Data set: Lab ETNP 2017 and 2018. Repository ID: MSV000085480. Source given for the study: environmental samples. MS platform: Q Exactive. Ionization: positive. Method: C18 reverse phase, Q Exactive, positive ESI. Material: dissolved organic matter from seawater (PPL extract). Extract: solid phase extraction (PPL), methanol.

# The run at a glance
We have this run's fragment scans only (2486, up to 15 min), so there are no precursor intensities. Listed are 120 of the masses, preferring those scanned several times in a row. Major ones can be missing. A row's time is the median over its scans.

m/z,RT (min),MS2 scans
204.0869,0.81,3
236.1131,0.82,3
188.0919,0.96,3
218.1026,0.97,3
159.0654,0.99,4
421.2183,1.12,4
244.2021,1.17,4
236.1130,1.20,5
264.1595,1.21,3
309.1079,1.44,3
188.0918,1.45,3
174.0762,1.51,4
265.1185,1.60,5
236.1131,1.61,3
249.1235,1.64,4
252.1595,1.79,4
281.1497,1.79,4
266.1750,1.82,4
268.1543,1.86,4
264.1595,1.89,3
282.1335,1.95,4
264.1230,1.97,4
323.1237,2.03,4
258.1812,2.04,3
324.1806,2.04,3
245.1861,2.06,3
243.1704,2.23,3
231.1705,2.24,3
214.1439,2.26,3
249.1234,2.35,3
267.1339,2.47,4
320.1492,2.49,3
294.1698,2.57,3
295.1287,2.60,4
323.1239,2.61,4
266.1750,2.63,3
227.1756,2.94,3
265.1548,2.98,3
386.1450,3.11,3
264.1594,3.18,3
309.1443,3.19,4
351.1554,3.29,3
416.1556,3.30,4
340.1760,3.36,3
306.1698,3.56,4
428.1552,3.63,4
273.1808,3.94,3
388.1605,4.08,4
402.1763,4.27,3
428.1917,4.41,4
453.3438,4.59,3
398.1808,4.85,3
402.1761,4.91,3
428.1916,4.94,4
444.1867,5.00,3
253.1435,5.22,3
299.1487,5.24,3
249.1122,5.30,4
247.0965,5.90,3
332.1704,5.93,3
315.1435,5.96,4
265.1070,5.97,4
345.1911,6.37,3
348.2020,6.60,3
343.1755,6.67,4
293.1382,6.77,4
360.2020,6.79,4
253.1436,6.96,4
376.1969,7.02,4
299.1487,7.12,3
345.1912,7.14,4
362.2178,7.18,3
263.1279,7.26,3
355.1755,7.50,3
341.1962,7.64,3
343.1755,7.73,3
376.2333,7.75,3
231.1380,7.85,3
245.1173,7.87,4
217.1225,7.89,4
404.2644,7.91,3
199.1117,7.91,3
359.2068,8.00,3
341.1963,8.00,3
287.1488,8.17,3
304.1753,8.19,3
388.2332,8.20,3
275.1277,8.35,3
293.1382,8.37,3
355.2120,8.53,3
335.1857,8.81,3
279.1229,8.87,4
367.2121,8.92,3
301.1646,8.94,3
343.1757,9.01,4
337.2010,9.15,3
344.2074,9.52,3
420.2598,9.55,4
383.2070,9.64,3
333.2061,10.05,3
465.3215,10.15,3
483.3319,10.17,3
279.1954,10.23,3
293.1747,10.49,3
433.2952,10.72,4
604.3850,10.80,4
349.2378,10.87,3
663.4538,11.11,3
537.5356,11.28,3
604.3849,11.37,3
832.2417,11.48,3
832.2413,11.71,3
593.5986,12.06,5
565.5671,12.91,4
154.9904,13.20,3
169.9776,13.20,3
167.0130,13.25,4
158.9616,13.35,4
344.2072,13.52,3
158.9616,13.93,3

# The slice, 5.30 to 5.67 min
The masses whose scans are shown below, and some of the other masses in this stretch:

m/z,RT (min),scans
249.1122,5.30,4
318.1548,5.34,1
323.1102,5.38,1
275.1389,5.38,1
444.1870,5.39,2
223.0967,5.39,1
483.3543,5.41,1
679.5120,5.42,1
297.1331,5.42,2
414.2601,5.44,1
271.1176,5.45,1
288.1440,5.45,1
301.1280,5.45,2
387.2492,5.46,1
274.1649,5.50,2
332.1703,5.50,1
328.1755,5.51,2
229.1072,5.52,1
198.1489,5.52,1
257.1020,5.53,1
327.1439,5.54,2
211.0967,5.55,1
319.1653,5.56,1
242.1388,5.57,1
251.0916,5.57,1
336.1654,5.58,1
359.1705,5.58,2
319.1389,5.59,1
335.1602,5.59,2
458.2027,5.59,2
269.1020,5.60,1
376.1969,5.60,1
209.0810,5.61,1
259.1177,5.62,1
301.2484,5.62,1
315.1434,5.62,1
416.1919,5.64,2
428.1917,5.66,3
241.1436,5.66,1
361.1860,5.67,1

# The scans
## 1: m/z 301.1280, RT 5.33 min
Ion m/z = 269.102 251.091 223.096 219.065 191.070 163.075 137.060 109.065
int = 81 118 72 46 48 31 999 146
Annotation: C14H21O7+; most likely C14H20O7 as [M+H]+. No structure assigned. Confidence 0.87.
Peak assignments: 109.065 C7H9O+; 137.060 C8H9O2+; 191.070 C11H11O3+; 219.065 C12H11O4+; 223.096 C12H15O4+; 251.091 C13H15O5+; 269.102 C13H17O6+
Possible structures for C14H20O7 [M+H]+ (probability): COC12CC3OC(C)(C1O)C1(O2)C(C)OC(=O)CC31OC, p=0.12; something else, p=0.88

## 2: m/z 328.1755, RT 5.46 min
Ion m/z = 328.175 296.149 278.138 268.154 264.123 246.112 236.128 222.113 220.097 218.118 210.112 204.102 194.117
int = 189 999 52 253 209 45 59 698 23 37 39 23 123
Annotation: C16H26NO6+; most likely C16H25NO6 as [M+H]+. No structure assigned. Confidence 0.88.
Peak assignments: 194.117 C11H16NO2+; 222.113 C12H16NO3+; 236.128 C13H18NO3+; 246.112 C14H16NO3+; 264.123 C14H18NO4+; 268.154 C14H22NO4+; 278.138 C15H20NO4+; 296.149 C15H22NO5+; 328.175 precursor

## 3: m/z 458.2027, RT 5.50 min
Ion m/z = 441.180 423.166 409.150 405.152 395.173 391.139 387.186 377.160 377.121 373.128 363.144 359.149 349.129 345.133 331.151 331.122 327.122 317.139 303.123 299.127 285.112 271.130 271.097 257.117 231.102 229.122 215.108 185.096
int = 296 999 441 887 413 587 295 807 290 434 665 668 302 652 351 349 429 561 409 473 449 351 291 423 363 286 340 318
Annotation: C21H32NO10+; most likely C21H28O10 as [M+NH4]+. No structure assigned. Confidence 0.93.
Peak assignments: 185.096 C13H13O+; 215.108 C14H15O2+; 229.122 C15H17O2+; 231.102 C14H15O3+; 299.127 C18H19O4+; 317.139 C18H21O5+; 327.122 C19H19O5+; 345.133 C19H21O6+; 349.129 C18H21O7+; 359.149 C20H23O6+; 363.144 C19H23O7+; 373.128 C20H21O7+; 377.160 C20H25O7+; 391.139 C20H23O8+; 409.150 C20H25O9+; 423.166 C21H27O9+

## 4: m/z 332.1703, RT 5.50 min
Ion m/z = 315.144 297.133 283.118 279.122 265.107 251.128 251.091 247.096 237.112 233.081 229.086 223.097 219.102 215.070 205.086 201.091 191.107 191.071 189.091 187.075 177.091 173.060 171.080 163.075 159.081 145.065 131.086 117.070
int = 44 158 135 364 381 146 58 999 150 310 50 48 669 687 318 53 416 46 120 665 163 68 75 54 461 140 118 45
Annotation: C15H26NO7+; most likely C15H22O7 as [M+NH4]+. No structure assigned. Confidence 1.00.
Peak assignments: 117.070 C9H9+; 131.086 C10H11+; 145.065 C10H9O+; 159.081 C11H11O+; 163.075 C10H11O2+; 171.080 C12H11O+; 173.060 C11H9O2+; 177.091 C11H13O2+; 187.075 C12H11O2+; 189.091 C12H13O2+; 191.107 C12H15O2+; 201.091 C13H13O2+; 205.086 C12H13O3+; 215.070 C13H11O3+; 219.102 C13H15O3+; 223.097 C12H15O4+; 229.086 C14H13O3+; 233.081 C13H13O4+; 237.112 C13H17O4+; 247.096 C14H15O4+; 251.091 C13H15O5+; 251.128 C14H19O4+; 265.107 C14H17O5+; 279.122 C15H19O5+; 283.118 C14H19O6+; 297.133 C15H21O6+; 315.144 C15H23O7+

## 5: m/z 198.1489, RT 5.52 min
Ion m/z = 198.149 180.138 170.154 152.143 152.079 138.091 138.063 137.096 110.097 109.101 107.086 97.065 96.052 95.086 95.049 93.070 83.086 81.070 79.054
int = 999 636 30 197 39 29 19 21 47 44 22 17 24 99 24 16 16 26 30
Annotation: Composition C11H20NO2+; not identified further. Confidence 1.00.
Peak assignments: 79.054 C6H7+; 81.070 C6H9+; 95.086 C7H11+; 109.101 C8H13+; 110.097 C7H12N+; 138.091 C8H12NO+; 152.143 C10H18N+; 170.154 C10H20NO+; 180.138 C11H18NO+; 198.149 precursor

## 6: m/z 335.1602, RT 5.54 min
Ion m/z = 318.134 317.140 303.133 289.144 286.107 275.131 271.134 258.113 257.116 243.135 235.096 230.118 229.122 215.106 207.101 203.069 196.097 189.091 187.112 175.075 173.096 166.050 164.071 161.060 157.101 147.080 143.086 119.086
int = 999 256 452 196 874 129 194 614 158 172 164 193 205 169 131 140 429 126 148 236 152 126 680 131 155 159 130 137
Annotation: Composition C17H23N2O5+; not identified further. Confidence 0.91.
Peak assignments: 119.086 C9H11+; 143.086 C11H11+; 147.080 C10H11O+; 157.101 C12H13+; 161.060 C10H9O2+; 164.071 C9H10NO2+; 166.050 C8H8NO3+; 173.096 C12H13O+; 175.075 C11H11O2+; 187.112 C13H15O+; 189.091 C12H13O2+; 196.097 C10H14NO3+; 215.106 C14H15O2+; 229.122 C15H17O2+; 230.118 C14H16NO2+; 235.096 C13H15O4+; 243.135 C11H19N2O4+; 257.116 C16H17O3+; 258.113 C15H16NO3+; 286.107 C16H16NO4+; 318.134 C17H20NO5+

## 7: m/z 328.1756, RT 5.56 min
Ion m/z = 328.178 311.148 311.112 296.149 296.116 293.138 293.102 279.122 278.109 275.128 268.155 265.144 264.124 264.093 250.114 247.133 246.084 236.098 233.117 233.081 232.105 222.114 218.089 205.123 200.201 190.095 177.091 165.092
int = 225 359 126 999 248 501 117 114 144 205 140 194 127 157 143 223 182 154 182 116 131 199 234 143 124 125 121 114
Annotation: Composition C16H26NO6+; not identified further. Confidence 1.00.
Peak assignments: 165.092 C10H13O2+; 177.091 C11H13O2+; 205.123 C13H17O2+; 233.081 C13H13O4+; 233.117 C14H17O3+; 247.133 C15H19O3+; 265.144 C15H21O4+; 268.155 C14H22NO4+; 275.128 C16H19O4+; 279.122 C15H19O5+; 293.138 C16H21O5+; 296.149 C15H22NO5+; 311.148 C16H23O6+; 328.178 precursor

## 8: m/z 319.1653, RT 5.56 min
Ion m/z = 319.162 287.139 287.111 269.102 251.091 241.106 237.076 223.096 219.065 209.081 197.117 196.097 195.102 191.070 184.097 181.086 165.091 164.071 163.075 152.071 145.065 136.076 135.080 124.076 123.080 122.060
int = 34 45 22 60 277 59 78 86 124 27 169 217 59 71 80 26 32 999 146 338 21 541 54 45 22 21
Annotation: C17H23N2O4+; most likely C17H22N2O4 as [M+H]+. No structure assigned. Confidence 0.87.
Peak assignments: 124.076 C7H10NO+; 135.080 C9H11O+; 136.076 C8H10NO+; 152.071 C8H10NO2+; 163.075 C10H11O2+; 164.071 C9H10NO2+; 184.097 C9H14NO3+; 191.070 C11H11O3+; 195.102 C11H15O3+; 196.097 C10H14NO3+; 197.117 C11H17O3+; 219.065 C12H11O4+; 223.096 C12H15O4+; 287.139 C16H19N2O3+; 319.162 precursor

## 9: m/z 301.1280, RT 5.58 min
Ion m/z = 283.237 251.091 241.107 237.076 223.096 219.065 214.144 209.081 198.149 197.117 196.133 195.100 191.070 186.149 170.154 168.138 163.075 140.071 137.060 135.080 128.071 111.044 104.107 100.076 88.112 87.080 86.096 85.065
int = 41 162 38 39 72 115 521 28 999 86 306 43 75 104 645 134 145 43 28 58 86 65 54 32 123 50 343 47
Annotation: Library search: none. No confident formula. Low-mass fragments fit 135.080 C9H11O+, 128.071 C6H10NO2+, 111.044 C6H7O2+, 104.107 C5H14NO+, 88.112 C5H14N+, 87.080 C5H11O+, 86.096 C5H12N+.

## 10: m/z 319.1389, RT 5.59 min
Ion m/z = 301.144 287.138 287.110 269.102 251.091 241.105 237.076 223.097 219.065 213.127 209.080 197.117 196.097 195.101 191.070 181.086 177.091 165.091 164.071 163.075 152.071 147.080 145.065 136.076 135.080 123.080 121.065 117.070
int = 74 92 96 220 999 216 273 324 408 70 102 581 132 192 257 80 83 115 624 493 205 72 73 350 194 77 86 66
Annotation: Tentative composition C14H23O8+. Confidence 0.80.
Peak assignments: 117.070 C9H9+; 121.065 C8H9O+; 123.080 C8H11O+; 135.080 C9H11O+; 145.065 C10H9O+; 147.080 C10H11O+; 163.075 C10H11O2+; 165.091 C10H13O2+; 177.091 C11H13O2+; 181.086 C10H13O3+; 191.070 C11H11O3+; 195.101 C11H15O3+; 197.117 C11H17O3+; 209.080 C11H13O4+; 219.065 C12H11O4+; 223.097 C12H15O4+; 237.076 C12H13O5+; 251.091 C13H15O5+; 269.102 C13H17O6+
Possible structures for C14H22O8 [M+H]+ (probability): CCC(C(=O)O)C(CC(C(=O)OC)C(C)C(=O)OC)C(=O)O, p=0.15; COC(=O)CCC(CCC(=O)O)(CCC(=O)O)CCC(=O)O, p=0.10; CCC(C(=O)OC)C(CC(C(=O)O)C(C)C(=O)OC)C(=O)O, p=0.07; something else, p=0.68

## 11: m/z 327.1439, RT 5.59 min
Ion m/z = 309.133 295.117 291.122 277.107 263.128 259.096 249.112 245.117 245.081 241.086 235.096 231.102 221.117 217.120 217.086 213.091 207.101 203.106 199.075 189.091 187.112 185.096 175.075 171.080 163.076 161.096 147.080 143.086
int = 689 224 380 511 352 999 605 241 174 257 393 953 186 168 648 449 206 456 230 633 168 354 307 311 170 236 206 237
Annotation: C16H23O7+; most likely C16H22O7 as [M+H]+. No structure assigned. Confidence 0.91.
Peak assignments: 143.086 C11H11+; 147.080 C10H11O+; 161.096 C11H13O+; 163.076 C10H11O2+; 171.080 C12H11O+; 175.075 C11H11O2+; 185.096 C13H13O+; 187.112 C13H15O+; 189.091 C12H13O2+; 199.075 C13H11O2+; 203.106 C13H15O2+; 207.101 C12H15O3+; 213.091 C14H13O2+; 217.086 C13H13O3+; 221.117 C13H17O3+; 231.102 C14H15O3+; 235.096 C13H15O4+; 241.086 C15H13O3+; 245.081 C14H13O4+; 245.117 C15H17O3+; 249.112 C14H17O4+; 259.096 C15H15O4+; 263.128 C15H19O4+; 277.107 C15H17O5+; 291.122 C16H19O5+; 295.117 C15H19O6+; 309.133 C16H21O6+

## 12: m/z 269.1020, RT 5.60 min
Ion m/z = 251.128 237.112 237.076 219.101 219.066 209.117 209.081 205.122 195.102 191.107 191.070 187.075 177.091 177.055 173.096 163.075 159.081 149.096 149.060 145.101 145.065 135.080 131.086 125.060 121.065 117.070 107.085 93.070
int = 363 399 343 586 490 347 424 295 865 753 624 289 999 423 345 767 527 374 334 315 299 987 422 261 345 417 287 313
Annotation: Composition C13H17O6+; not identified further. Confidence 0.99.
Peak assignments: 93.070 C7H9+; 107.085 C8H11+; 117.070 C9H9+; 121.065 C8H9O+; 125.060 C7H9O2+; 131.086 C10H11+; 135.080 C9H11O+; 145.065 C10H9O+; 149.060 C9H9O2+; 149.096 C10H13O+; 159.081 C11H11O+; 163.075 C10H11O2+; 173.096 C12H13O+; 177.055 C10H9O3+; 177.091 C11H13O2+; 187.075 C12H11O2+; 191.070 C11H11O3+; 191.107 C12H15O2+; 195.102 C11H15O3+; 209.081 C11H13O4+; 219.066 C12H11O4+; 237.076 C12H13O5+

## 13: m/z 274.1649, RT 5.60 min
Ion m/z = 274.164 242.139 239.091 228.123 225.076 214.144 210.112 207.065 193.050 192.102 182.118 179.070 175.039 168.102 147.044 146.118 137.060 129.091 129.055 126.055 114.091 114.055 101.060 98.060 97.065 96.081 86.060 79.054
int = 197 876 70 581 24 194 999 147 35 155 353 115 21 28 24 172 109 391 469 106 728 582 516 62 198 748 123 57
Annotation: C13H24NO5+; most likely C13H23NO5 as [M+H]+. No structure assigned. Confidence 1.00. Class: Fatty Acyls.
Peak assignments: 79.054 C6H7+; 86.060 C4H8NO+; 96.081 C6H10N+; 97.065 C6H9O+; 98.060 C5H8NO+; 101.060 C5H9O2+; 114.055 C5H8NO2+; 114.091 C6H12NO+; 126.055 C6H8NO2+; 129.055 C6H9O3+; 129.091 C7H13O2+; 137.060 C8H9O2+; 146.118 C7H16NO2+; 179.070 C10H11O3+; 182.118 C10H16NO2+; 192.102 C11H14NO2+; 210.112 C11H16NO3+; 214.144 C11H20NO3+; 228.123 C11H18NO4+; 242.139 C12H20NO4+; 274.164 precursor
Possible structures for C13H23NO5 [M+H]+ (probability): COC(=O)CCCCCNC(=O)CCCC(=O)OC (in silico), p=0.11; 6-[(6-methoxy-6-oxohexyl)amino]-6-oxohexanoic acid, COC(=O)CCCCCNC(=O)CCCCC(=O)O, p=0.04; something else, p=0.85

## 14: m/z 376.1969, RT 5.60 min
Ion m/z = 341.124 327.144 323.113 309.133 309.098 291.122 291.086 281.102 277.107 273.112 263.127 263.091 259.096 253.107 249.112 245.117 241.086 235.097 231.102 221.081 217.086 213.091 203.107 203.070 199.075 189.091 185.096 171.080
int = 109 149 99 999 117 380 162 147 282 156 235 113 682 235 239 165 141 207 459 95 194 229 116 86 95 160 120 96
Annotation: C17H30NO8+; most likely C17H26O8 as [M+NH4]+. No structure assigned. Confidence 0.96.
Peak assignments: 171.080 C12H11O+; 185.096 C13H13O+; 189.091 C12H13O2+; 199.075 C13H11O2+; 203.070 C12H11O3+; 203.107 C13H15O2+; 213.091 C14H13O2+; 231.102 C14H15O3+; 245.117 C15H17O3+; 249.112 C14H17O4+; 259.096 C15H15O4+; 263.091 C14H15O5+; 263.127 C15H19O4+; 273.112 C16H17O4+; 277.107 C15H17O5+; 281.102 C14H17O6+; 291.122 C16H19O5+; 309.133 C16H21O6+; 327.144 C16H23O7+

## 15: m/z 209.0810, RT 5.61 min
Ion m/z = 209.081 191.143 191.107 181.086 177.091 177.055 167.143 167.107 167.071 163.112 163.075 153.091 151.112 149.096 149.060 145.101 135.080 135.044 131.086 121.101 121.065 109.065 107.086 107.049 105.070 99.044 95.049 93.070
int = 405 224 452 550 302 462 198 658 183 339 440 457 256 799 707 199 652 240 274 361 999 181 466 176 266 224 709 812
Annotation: Composition C11H13O4+; not identified further. Confidence 1.00.
Peak assignments: 93.070 C7H9+; 95.049 C6H7O+; 99.044 C5H7O2+; 105.070 C8H9+; 107.049 C7H7O+; 107.086 C8H11+; 109.065 C7H9O+; 121.065 C8H9O+; 121.101 C9H13+; 131.086 C10H11+; 135.044 C8H7O2+; 135.080 C9H11O+; 149.060 C9H9O2+; 153.091 C9H13O2+; 163.075 C10H11O2+; 167.071 C9H11O3+; 177.055 C10H9O3+; 181.086 C10H13O3+; 209.081 precursor

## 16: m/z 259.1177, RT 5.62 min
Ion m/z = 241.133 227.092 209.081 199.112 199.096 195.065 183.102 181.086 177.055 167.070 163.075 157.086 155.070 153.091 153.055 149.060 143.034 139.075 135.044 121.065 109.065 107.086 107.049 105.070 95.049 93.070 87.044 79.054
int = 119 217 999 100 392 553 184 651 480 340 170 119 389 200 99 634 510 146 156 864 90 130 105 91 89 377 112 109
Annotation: C12H19O6+; most likely C12H18O6 as [M+H]+. No structure assigned. Confidence 0.93.
Peak assignments: 79.054 C6H7+; 87.044 C4H7O2+; 93.070 C7H9+; 95.049 C6H7O+; 105.070 C8H9+; 107.049 C7H7O+; 107.086 C8H11+; 109.065 C7H9O+; 121.065 C8H9O+; 135.044 C8H7O2+; 139.075 C8H11O2+; 143.034 C6H7O4+; 149.060 C9H9O2+; 153.055 C8H9O3+; 153.091 C9H13O2+; 155.070 C8H11O3+; 157.086 C8H13O3+; 163.075 C10H11O2+; 167.070 C9H11O3+; 177.055 C10H9O3+; 181.086 C10H13O3+; 183.102 C10H15O3+; 195.065 C10H11O4+; 199.096 C10H15O4+; 209.081 C11H13O4+; 227.092 C11H15O5+

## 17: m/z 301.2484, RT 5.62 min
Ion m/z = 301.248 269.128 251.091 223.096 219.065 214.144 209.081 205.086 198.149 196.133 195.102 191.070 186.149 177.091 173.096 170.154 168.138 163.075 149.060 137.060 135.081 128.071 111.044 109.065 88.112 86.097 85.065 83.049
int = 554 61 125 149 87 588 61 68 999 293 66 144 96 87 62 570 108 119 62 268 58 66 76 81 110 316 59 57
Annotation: C16H33N2O3+; most likely C16H32N2O3 as [M+H]+. No structure assigned. Confidence 0.87. Class: Fatty Acyls. A better scan would help confirm this.
Peak assignments: 83.049 C5H7O+; 85.065 C5H9O+; 86.097 C5H12N+; 88.112 C5H14N+; 109.065 C7H9O+; 111.044 C6H7O2+; 128.071 C6H10NO2+; 135.081 C9H11O+; 137.060 C8H9O2+; 149.060 C9H9O2+; 163.075 C10H11O2+; 168.138 C10H18NO+; 170.154 C10H20NO+; 186.149 C10H20NO2+; 198.149 C11H20NO2+; 214.144 C11H20NO3+; 301.248 precursor
Possible structures for C16H32N2O3 [M+H]+ (probability): CCCCCNC(=O)CCCCC(=O)NCCCCCO (in silico), p=0.14; something else, p=0.86

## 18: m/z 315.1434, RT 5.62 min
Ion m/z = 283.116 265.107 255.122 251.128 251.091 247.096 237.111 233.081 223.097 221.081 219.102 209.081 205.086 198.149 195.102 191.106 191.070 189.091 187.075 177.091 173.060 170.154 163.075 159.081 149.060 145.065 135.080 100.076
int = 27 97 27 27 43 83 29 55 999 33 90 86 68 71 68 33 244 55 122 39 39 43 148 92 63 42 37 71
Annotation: C15H23O7+; most likely C15H22O7 as [M+H]+. No structure assigned. Confidence 0.89.
Peak assignments: 145.065 C10H9O+; 149.060 C9H9O2+; 159.081 C11H11O+; 163.075 C10H11O2+; 187.075 C12H11O2+; 189.091 C12H13O2+; 195.102 C11H15O3+; 205.086 C12H13O3+; 209.081 C11H13O4+; 219.102 C13H15O3+; 223.097 C12H15O4+; 233.081 C13H13O4+; 247.096 C14H15O4+; 251.091 C13H15O5+; 265.107 C14H17O5+

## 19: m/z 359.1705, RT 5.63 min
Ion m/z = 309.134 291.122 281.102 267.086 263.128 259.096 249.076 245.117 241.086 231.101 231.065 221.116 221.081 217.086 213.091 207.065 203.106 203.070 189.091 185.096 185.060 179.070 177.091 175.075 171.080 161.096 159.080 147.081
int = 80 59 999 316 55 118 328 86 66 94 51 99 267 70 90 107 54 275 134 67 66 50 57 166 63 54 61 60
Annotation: Appears at about the same time as scan 14, and together they fit one molecule, C17H26O8, as [M+NH4]+ there and [M+H]+ here. So this ion is probably C17H27O8+.
Peak assignments: 147.081 C10H11O+; 159.080 C11H11O+; 161.096 C11H13O+; 171.080 C12H11O+; 175.075 C11H11O2+; 177.091 C11H13O2+; 179.070 C10H11O3+; 185.060 C12H9O2+; 185.096 C13H13O+; 189.091 C12H13O2+; 213.091 C14H13O2+; 231.101 C14H15O3+; 241.086 C15H13O3+; 245.117 C15H17O3+; 259.096 C15H15O4+; 263.128 C15H19O4+; 281.102 C14H17O6+; 291.122 C16H19O5+; 309.134 C16H21O6+

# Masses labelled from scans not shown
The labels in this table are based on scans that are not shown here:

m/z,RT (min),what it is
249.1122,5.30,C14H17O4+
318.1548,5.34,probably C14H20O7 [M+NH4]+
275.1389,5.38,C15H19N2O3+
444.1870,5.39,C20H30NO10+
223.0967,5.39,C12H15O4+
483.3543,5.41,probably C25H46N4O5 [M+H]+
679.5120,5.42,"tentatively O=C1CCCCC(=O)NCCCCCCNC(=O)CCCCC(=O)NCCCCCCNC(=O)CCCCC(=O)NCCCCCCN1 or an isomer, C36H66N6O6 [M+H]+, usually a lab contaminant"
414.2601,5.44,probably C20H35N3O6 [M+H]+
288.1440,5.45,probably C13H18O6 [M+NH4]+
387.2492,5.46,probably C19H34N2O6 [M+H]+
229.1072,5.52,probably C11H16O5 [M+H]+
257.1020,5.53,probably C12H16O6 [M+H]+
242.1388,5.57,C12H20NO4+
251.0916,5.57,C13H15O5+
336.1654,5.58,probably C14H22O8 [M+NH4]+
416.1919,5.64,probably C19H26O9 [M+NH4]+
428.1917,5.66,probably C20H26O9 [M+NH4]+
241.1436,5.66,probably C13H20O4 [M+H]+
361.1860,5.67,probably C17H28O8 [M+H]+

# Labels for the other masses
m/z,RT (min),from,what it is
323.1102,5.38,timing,probably [M+Na]+ of the molecule that gives 301.1280 (C14H20O7)
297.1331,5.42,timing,probably [M+H-H2O]+ of the molecule that gives 332.1703 (C15H22O7)
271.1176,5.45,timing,probably [M+H]+ of the molecule that gives 288.1440 (C13H18O6)
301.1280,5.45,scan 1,probably C14H20O7 [M+H]+
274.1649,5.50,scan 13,probably C13H23NO5 [M+H]+
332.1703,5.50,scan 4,probably C15H22O7 [M+NH4]+
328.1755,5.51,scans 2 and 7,probably C16H25NO6 [M+H]+
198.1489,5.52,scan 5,C11H20NO2+
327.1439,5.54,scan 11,probably C16H22O7 [M+H]+
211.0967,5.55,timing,probably [M+H-H2O]+ of the molecule that gives 229.1072 (C11H16O5)
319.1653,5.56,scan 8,probably C17H22N2O4 [M+H]+
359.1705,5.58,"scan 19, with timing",probably [M+H]+ of the molecule that gives 376.1969 (C17H26O8)
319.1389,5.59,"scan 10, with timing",probably [M+H]+ of the molecule that gives 336.1654 (C14H22O8)
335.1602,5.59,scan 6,C17H23N2O5+
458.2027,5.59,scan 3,probably C21H28O10 [M+NH4]+
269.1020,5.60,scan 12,C13H17O6+
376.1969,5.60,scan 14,probably C17H26O8 [M+NH4]+
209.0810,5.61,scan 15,C11H13O4+
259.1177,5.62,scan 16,probably C12H18O6 [M+H]+
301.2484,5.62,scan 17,probably C16H32N2O3 [M+H]+
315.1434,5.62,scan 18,probably C15H22O7 [M+H]+

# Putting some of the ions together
- At 5.45 min, 2 masses probably come from one molecule, C13H18O6: 288.1440 [M+NH4]+ and 271.1176 [M+H]+.
- At 5.45 min, 2 masses probably come from one molecule, C14H20O7: 301.1280 [M+H]+ and 323.1102 [M+Na]+.
- At 5.50 min, 2 masses probably come from one molecule, C15H22O7: 332.1703 [M+NH4]+ and 297.1331 [M+H-H2O]+.
- At 5.52 min, 2 masses probably come from one molecule, C11H16O5: 229.1072 [M+H]+ and 211.0967 [M+H-H2O]+.
- At 5.58 min, 2 masses probably come from one molecule, C14H22O8: 336.1654 [M+NH4]+ and 319.1389 [M+H]+.
- At 5.60 min, 2 masses probably come from one molecule, C17H26O8: 376.1969 [M+NH4]+ and 359.1705 [M+H]+.